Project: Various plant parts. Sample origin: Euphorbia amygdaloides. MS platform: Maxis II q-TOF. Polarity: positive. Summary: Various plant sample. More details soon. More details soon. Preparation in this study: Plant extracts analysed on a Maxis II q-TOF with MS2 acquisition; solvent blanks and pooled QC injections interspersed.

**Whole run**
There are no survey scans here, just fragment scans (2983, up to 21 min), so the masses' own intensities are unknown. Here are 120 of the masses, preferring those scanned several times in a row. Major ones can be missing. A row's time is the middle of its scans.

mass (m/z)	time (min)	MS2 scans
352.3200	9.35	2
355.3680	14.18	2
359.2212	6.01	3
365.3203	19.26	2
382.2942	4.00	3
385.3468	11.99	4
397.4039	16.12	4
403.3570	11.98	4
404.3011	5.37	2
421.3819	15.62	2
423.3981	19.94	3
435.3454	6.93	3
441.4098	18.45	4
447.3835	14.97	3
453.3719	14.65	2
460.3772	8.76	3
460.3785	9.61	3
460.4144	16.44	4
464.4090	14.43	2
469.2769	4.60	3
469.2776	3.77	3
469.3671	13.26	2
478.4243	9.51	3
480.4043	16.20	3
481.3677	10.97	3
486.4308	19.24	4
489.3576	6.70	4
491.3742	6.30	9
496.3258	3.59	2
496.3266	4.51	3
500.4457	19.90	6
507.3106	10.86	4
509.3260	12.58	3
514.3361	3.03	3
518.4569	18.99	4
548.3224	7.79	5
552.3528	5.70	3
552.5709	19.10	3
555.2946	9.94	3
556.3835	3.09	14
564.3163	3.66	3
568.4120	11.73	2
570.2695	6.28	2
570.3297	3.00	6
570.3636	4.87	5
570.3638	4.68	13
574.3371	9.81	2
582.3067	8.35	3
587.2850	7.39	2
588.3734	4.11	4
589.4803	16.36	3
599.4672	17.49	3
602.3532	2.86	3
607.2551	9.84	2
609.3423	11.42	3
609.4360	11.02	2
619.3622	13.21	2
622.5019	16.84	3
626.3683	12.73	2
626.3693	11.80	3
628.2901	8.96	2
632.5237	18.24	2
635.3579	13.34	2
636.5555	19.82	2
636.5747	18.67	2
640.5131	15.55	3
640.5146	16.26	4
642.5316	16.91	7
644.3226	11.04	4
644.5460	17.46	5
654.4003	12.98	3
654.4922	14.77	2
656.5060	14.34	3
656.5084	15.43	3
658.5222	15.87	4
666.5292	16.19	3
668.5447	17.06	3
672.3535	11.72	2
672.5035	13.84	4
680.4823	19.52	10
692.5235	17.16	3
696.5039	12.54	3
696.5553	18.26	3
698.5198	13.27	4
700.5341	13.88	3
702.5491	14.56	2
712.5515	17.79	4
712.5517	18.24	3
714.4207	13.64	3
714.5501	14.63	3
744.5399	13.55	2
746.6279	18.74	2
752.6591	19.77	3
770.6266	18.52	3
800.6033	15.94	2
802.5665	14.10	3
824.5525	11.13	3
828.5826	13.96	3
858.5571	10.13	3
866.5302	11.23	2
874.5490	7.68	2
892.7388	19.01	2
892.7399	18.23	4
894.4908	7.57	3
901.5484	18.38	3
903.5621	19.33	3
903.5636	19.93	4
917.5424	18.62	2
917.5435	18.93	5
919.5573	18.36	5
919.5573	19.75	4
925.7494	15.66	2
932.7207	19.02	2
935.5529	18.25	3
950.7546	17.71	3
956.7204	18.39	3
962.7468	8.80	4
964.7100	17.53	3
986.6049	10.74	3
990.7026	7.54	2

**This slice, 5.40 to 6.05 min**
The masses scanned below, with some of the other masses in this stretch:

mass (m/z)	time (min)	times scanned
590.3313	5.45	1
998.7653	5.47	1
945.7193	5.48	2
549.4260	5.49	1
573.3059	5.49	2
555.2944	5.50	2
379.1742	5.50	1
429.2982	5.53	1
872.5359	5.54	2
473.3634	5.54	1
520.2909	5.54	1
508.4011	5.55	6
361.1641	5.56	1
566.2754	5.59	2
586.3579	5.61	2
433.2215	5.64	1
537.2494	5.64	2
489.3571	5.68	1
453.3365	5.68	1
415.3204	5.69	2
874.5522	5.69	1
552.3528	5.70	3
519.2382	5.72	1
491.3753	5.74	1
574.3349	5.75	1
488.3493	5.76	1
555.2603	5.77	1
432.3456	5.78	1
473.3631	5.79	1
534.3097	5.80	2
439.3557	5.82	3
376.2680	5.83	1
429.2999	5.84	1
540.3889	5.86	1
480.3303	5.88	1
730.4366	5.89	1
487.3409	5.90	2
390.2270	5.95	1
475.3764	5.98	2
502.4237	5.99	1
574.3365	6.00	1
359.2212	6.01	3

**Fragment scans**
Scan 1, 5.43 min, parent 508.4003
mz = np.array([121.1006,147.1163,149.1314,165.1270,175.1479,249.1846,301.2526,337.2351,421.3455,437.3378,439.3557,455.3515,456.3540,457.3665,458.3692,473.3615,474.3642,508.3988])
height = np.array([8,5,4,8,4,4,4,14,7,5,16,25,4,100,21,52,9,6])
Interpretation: Likely formula C30H50O5 ([M+NH4]+, ion C30H54NO5+).

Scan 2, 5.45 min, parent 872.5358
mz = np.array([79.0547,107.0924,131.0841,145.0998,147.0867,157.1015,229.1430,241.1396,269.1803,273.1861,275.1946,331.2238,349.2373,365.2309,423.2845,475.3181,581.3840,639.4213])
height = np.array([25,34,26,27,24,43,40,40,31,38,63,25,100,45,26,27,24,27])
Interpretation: Small ions: 145.0998 C11H13+, 131.0841 C10H11+.

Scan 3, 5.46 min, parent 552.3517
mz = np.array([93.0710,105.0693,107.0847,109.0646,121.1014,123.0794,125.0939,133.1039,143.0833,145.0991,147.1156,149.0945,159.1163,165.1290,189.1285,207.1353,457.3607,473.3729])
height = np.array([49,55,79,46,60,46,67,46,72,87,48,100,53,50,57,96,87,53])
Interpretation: Tentative composition C30H50NO8+.

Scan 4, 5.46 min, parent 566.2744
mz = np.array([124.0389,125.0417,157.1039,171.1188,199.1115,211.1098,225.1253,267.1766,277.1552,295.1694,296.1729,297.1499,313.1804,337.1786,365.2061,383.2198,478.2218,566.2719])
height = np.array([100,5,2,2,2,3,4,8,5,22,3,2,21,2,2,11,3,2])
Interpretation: Tentative composition C32H40NO8+. (p = 0.81).
Peak formulas, by exact mass: m/z 124.0389 C6H6NO2+; m/z 313.1804 C23H23N+•; m/z 383.2198 C24H31O4+; m/z 566.2719 precursor

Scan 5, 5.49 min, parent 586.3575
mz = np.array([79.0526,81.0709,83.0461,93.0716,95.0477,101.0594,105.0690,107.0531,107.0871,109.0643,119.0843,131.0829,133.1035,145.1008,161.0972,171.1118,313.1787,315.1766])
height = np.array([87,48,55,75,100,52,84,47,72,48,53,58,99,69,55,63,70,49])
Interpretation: Small ions: 145.1008 C11H13+, 119.0843 C9H11+, 109.0643 C7H9O+, 105.0690 C8H9+, 101.0594 C5H9O2+.

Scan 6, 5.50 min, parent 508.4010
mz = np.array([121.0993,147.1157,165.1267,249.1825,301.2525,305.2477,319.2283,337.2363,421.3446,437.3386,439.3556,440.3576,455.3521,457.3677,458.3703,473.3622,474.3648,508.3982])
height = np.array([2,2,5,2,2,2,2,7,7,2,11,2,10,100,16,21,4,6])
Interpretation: Tentative composition C30H54NO5+. A better scan would help confirm this.

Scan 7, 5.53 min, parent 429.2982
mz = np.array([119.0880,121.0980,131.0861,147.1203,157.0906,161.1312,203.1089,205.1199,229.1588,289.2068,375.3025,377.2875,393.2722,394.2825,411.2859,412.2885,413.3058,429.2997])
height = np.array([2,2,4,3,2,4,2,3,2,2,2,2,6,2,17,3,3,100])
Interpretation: Tentative composition C27H41O4+.

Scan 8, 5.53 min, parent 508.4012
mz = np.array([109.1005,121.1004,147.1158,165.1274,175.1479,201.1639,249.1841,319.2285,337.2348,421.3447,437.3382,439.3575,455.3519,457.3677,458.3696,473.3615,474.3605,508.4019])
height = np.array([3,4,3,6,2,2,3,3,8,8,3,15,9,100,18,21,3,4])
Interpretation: Tentative composition C30H54NO5+. A better scan would help confirm this.

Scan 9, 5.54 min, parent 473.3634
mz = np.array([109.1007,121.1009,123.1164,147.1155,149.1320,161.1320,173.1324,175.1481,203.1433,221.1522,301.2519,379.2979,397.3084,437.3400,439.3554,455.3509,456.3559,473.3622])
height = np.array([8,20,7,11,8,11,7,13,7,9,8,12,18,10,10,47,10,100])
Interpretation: Likely formula C30H48O4 ([M+H]+, ion C30H49O4+). (p = 0.83).
Peak formulas, by exact mass: m/z 109.1007 C8H13+; m/z 123.1164 C9H15+; m/z 147.1155 C11H15+; m/z 149.1320 C11H17+; m/z 173.1324 C13H17+; m/z 175.1481 C13H19+; m/z 221.1522 C14H21O2+; m/z 301.2519 C21H33O+; m/z 379.2979 C27H39O+; m/z 397.3084 C27H41O2+ (C3H8O2 lost); m/z 437.3400 C30H45O2+ (2 H2O lost); m/z 455.3509 C30H47O3+ (H2O lost); m/z 473.3622 precursor

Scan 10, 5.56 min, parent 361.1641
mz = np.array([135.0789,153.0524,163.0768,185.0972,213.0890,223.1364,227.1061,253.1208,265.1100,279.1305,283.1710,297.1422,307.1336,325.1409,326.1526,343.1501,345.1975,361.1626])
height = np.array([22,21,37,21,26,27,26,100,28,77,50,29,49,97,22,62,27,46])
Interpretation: Ion formula C20H25O6+; adduct and structure open.

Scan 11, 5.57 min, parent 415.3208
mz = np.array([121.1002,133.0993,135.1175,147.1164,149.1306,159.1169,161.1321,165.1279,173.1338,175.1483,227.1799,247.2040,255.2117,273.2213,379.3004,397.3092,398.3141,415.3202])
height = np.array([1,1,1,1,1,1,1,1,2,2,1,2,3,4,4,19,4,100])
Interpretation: Ion formula C27H43O3+; adduct and structure open. A better scan would help confirm this. (p = 0.95).
Peak formulas, by exact mass: m/z 147.1164 C11H15+; m/z 247.2040 C17H27O+; m/z 397.3092 C27H41O2+ (H2O lost); m/z 415.3202 precursor
Chance of each structure for C27H42O3 [M+H]+: delta7-Dafachronic acid, CC(CCCC(C)C1CCC2C3=CCC4CC(=O)CCC4(C)C3CCC21C)C(=O)O 0.12; none of these 0.88

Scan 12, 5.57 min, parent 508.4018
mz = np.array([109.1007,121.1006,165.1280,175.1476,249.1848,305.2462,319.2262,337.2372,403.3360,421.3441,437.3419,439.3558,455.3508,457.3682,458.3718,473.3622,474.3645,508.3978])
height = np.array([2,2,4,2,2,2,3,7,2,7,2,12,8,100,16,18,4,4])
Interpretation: Likely formula C30H50O5 ([M+NH4]+, ion C30H54NO5+).

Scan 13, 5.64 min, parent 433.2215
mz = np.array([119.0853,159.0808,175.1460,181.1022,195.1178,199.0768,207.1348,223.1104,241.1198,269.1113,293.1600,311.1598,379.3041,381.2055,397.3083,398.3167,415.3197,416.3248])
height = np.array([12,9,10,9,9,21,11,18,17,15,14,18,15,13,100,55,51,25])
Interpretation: Tentative composition C24H33O7+. May be an in-source fragment. Much of the strong signal is not assigned to this ion.

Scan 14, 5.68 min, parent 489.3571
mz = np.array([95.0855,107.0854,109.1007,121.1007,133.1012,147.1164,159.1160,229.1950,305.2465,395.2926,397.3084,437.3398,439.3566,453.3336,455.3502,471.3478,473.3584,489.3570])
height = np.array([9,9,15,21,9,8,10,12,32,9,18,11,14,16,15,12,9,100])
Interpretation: Ion formula C30H49O5+; adduct and structure open. (p = 0.91).
Peak formulas, by exact mass: m/z 95.0855 C7H11+; m/z 107.0854 C8H11+; m/z 109.1007 C8H13+; m/z 147.1164 C11H15+; m/z 159.1160 C12H15+; m/z 305.2465 C20H33O2+; m/z 395.2926 C27H39O2+; m/z 397.3084 C27H41O2+ (C3H8O3 lost); m/z 453.3336 C30H45O3+ (2 H2O lost); m/z 489.3570 precursor

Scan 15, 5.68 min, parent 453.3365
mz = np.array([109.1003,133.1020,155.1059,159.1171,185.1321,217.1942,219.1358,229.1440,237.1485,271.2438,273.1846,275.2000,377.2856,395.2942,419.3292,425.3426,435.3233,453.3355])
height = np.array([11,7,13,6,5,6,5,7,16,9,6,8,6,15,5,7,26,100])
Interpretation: Ion formula C30H45O3+; adduct and structure open.

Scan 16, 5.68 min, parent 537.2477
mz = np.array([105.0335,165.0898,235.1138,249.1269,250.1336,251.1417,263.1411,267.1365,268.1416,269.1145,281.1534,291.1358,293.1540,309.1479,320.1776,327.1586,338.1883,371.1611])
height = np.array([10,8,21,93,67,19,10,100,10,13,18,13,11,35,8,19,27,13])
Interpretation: Tentative composition C31H37O8+. Another ion of the same compound would help confirm this. (p = 0.69).
Peak formulas, by exact mass: m/z 105.0335 C7H5O+; m/z 165.0898 C10H13O2+; m/z 249.1269 C18H17O+; m/z 250.1336 C18H18O+•; m/z 251.1417 C18H19O+; m/z 263.1411 C19H19O+; m/z 267.1365 C18H19O2+; m/z 269.1145 C17H17O3+; m/z 291.1358 C20H19O2+; m/z 309.1479 C20H21O3+; m/z 327.1586 C20H23O4+; m/z 371.1611 C25H23O3+

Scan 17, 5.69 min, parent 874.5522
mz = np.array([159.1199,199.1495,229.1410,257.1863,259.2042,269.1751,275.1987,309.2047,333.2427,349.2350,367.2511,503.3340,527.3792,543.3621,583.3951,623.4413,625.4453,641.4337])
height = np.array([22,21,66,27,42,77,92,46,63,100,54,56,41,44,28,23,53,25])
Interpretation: Not annotated.

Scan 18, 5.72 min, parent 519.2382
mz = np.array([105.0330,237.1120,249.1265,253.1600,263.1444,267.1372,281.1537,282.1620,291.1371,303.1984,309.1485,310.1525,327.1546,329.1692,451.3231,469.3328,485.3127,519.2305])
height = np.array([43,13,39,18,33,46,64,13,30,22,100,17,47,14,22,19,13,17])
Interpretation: Not annotated.

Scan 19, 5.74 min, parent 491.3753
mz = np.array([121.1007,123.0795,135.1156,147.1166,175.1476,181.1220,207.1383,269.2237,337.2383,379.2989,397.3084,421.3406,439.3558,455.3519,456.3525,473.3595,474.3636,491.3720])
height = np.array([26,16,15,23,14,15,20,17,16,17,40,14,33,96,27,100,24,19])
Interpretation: Tentative composition C30H51O5+. (p = 0.76).
Peak formulas, by exact mass: m/z 123.0795 C8H11O+; m/z 135.1156 C10H15+; m/z 147.1166 C11H15+; m/z 175.1476 C13H19+; m/z 181.1220 C11H17O2+; m/z 269.2237 C20H29+; m/z 379.2989 C27H39O+; m/z 397.3084 C27H41O2+; m/z 473.3595 C30H49O4+ (H2O lost); m/z 491.3720 precursor

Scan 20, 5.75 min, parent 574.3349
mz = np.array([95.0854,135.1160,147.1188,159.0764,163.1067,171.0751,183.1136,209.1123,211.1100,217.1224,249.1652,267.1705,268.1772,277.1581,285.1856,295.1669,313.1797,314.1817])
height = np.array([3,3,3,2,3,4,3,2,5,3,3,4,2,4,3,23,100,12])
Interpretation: Tentative composition C30H49NNaO8+. Another ion of the same compound would help confirm this. (p = 0.87).
Peak formulas, by exact mass: m/z 211.1100 C15H15O+; m/z 267.1705 C17H24NaO+; m/z 295.1669 C20H23O2+

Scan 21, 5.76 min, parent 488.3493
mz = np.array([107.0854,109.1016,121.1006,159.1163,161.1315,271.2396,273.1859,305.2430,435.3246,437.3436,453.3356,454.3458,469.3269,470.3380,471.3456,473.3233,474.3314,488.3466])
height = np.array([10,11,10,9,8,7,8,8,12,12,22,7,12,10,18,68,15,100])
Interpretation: Mass differences fit H2O to 470.3380. Small ions: 159.1163 C12H15+, 107.0854 C8H11+.

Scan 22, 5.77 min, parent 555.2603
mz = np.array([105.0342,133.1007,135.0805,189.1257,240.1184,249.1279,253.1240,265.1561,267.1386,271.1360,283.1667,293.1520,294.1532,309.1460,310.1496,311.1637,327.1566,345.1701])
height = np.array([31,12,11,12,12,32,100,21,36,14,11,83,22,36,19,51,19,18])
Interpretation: Small ions: 135.0805 C9H11O+.

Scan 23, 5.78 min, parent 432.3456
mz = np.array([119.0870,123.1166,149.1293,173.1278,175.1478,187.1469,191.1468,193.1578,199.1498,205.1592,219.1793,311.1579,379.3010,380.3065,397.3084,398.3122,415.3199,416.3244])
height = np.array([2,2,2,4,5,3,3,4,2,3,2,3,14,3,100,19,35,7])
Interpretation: Likely formula C27H42O3 ([M+NH4]+, ion C27H46NO3+). (p = 0.92). Likely class: Steroids and steroid derivatives.
Peak formulas, by exact mass: m/z 175.1478 C13H19+; m/z 193.1578 C13H21O+; m/z 397.3084 C27H41O2+ (H2O + NH3 lost); m/z 415.3199 C27H43O3+ (NH3 lost)

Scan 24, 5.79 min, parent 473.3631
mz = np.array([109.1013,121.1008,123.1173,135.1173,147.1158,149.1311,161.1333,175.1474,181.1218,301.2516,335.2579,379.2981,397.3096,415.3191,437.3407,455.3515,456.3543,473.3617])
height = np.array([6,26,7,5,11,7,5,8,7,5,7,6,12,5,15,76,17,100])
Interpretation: Ion formula C30H49O4+; adduct and structure open. (p = 1.00).
Peak formulas, by exact mass: m/z 109.1013 C8H13+; m/z 147.1158 C11H15+; m/z 149.1311 C11H17+; m/z 175.1474 C13H19+; m/z 181.1218 C11H17O2+; m/z 301.2516 C21H33O+; m/z 379.2981 C27H39O+; m/z 397.3096 C27H41O2+ (C3H8O2 lost); m/z 415.3191 C27H43O3+ (C3H6O lost); m/z 437.3407 C30H45O2+ (2 H2O lost); m/z 455.3515 C30H47O3+ (H2O lost); m/z 473.3617 precursor

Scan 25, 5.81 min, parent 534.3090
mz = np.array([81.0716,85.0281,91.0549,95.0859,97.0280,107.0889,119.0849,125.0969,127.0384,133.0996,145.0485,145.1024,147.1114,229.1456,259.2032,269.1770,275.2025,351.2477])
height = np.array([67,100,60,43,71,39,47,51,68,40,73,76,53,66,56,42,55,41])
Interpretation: Small ions: 147.1114 C6H15N2O2+, 127.0384 C6H7O3+, 119.0849 C9H11+, 97.0280 C5H5O2+, 85.0281 C4H5O2+.

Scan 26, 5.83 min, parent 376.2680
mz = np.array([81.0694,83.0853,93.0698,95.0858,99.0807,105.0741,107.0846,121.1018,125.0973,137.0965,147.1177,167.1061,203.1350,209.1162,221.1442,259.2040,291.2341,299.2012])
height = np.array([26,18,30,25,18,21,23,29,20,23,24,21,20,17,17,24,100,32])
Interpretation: Tentative composition C19H38NO6+. A better scan would help confirm this.

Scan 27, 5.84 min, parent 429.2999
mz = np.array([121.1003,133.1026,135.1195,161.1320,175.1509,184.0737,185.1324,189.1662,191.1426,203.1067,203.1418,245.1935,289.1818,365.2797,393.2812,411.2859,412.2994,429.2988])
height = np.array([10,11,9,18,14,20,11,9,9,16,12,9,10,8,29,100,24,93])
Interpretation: Ion formula C27H41O4+; adduct and structure open. (p = 0.91).
Peak formulas, by exact mass: m/z 185.1324 C14H17+; m/z 191.1426 C13H19O+; m/z 203.1418 C14H19O+; m/z 411.2859 C27H39O3+ (H2O lost); m/z 429.2988 precursor

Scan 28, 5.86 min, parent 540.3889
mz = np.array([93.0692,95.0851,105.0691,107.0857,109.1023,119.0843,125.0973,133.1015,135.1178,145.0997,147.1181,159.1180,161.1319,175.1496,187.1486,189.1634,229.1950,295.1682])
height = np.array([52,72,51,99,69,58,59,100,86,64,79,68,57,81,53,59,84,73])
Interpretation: Ion formula C30H54NO7+; adduct and structure open. A better scan would help confirm this.

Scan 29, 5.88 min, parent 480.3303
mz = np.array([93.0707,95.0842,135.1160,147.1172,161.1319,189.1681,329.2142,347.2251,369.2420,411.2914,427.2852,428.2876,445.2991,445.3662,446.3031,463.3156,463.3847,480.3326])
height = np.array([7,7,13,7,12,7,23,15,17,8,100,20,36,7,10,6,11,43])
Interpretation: Tentative composition C27H46NO6+.

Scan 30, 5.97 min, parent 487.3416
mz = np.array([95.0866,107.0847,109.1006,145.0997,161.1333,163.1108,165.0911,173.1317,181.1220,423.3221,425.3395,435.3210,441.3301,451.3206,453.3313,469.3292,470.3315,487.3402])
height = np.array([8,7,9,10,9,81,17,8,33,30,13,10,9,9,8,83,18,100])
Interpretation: Ion formula C30H47O5+; adduct and structure open. (p = 1.00). Likely class: Prenol lipids.
Peak formulas, by exact mass: m/z 107.0847 C8H11+; m/z 109.1006 C8H13+; m/z 145.0997 C11H13+; m/z 163.1108 C11H15O+; m/z 173.1317 C13H17+; m/z 181.1220 C11H17O2+; m/z 423.3221 C29H43O2+ (CH2O2 + H2O lost); m/z 425.3395 C29H45O2+ (CH2O3 lost); m/z 469.3292 C30H45O4+ (H2O lost); m/z 487.3402 precursor

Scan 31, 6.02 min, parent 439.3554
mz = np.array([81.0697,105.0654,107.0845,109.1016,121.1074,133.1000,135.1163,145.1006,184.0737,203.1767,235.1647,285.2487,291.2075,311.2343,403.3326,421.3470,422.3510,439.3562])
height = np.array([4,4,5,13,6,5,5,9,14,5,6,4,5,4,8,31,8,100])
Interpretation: Mass differences fit 2 H2O to 403.3326. Small ions: 145.1006 C11H13+, 135.1163 C10H15+, 107.0845 C8H11+, 105.0654 C3H9N2O2+, 81.0697 C6H9+.

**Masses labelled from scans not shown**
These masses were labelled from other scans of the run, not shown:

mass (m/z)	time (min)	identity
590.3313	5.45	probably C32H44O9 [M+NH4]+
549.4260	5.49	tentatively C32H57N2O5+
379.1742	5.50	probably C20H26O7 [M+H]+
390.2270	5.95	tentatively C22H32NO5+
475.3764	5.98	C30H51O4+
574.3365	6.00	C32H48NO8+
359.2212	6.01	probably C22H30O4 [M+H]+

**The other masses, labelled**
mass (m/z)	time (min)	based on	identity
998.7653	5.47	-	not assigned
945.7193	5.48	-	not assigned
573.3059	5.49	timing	probably [M+H]+ of the molecule that gives 590.3313 (C32H44O9)
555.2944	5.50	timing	probably [M+H-H2O]+ of the molecule that gives 590.3313 (C32H44O9)
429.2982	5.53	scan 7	tentatively C27H41O4+
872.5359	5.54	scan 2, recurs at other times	not assigned (perhaps background, or a peak's tail)
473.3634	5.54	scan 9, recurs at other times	probably C30H48O4 [M+H]+ (perhaps background, or a peak's tail)
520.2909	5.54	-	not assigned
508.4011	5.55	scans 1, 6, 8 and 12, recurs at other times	probably C30H50O5 [M+NH4]+ (perhaps background, or a peak's tail)
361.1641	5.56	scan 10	probably C20H25O6+
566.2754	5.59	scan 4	tentatively C32H40NO8+
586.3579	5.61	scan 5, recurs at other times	not assigned (perhaps background, or a peak's tail)
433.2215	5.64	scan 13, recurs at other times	tentatively C24H33O7+ (the spectrum may be mixed) (perhaps background, or a peak's tail)
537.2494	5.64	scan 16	tentatively C31H37O8+
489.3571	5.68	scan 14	C30H49O5+
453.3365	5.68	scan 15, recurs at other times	probably C30H45O3+ (perhaps background, or a peak's tail)
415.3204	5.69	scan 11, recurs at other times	probably C27H43O3+ (perhaps background, or a peak's tail)
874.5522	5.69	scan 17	not assigned
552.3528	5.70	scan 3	tentatively C30H50NO8+
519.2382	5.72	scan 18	not assigned
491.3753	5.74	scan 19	tentatively C30H51O5+
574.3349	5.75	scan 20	tentatively C30H49NNaO8+
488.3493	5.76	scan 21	not assigned
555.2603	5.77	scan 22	not assigned
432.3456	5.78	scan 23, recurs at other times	probably C27H42O3 [M+NH4]+ (perhaps background, or a peak's tail)
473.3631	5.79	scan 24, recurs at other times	C30H49O4+ (perhaps background, or a peak's tail)
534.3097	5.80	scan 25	not assigned
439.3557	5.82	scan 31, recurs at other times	not assigned (perhaps background, or a peak's tail)
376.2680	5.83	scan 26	tentatively C19H38NO6+
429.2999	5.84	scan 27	C27H41O4+
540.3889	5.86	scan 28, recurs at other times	probably C30H54NO7+ (perhaps background, or a peak's tail)
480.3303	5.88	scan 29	tentatively C27H46NO6+
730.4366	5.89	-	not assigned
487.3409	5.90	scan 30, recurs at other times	C30H47O5+ (perhaps background, or a peak's tail)
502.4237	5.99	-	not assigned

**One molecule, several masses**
- At 5.45 min, 3 masses probably come from one molecule, C32H44O9: 590.3313 [M+NH4]+, 573.3059 [M+H]+ and 555.2944 [M+H-H2O]+.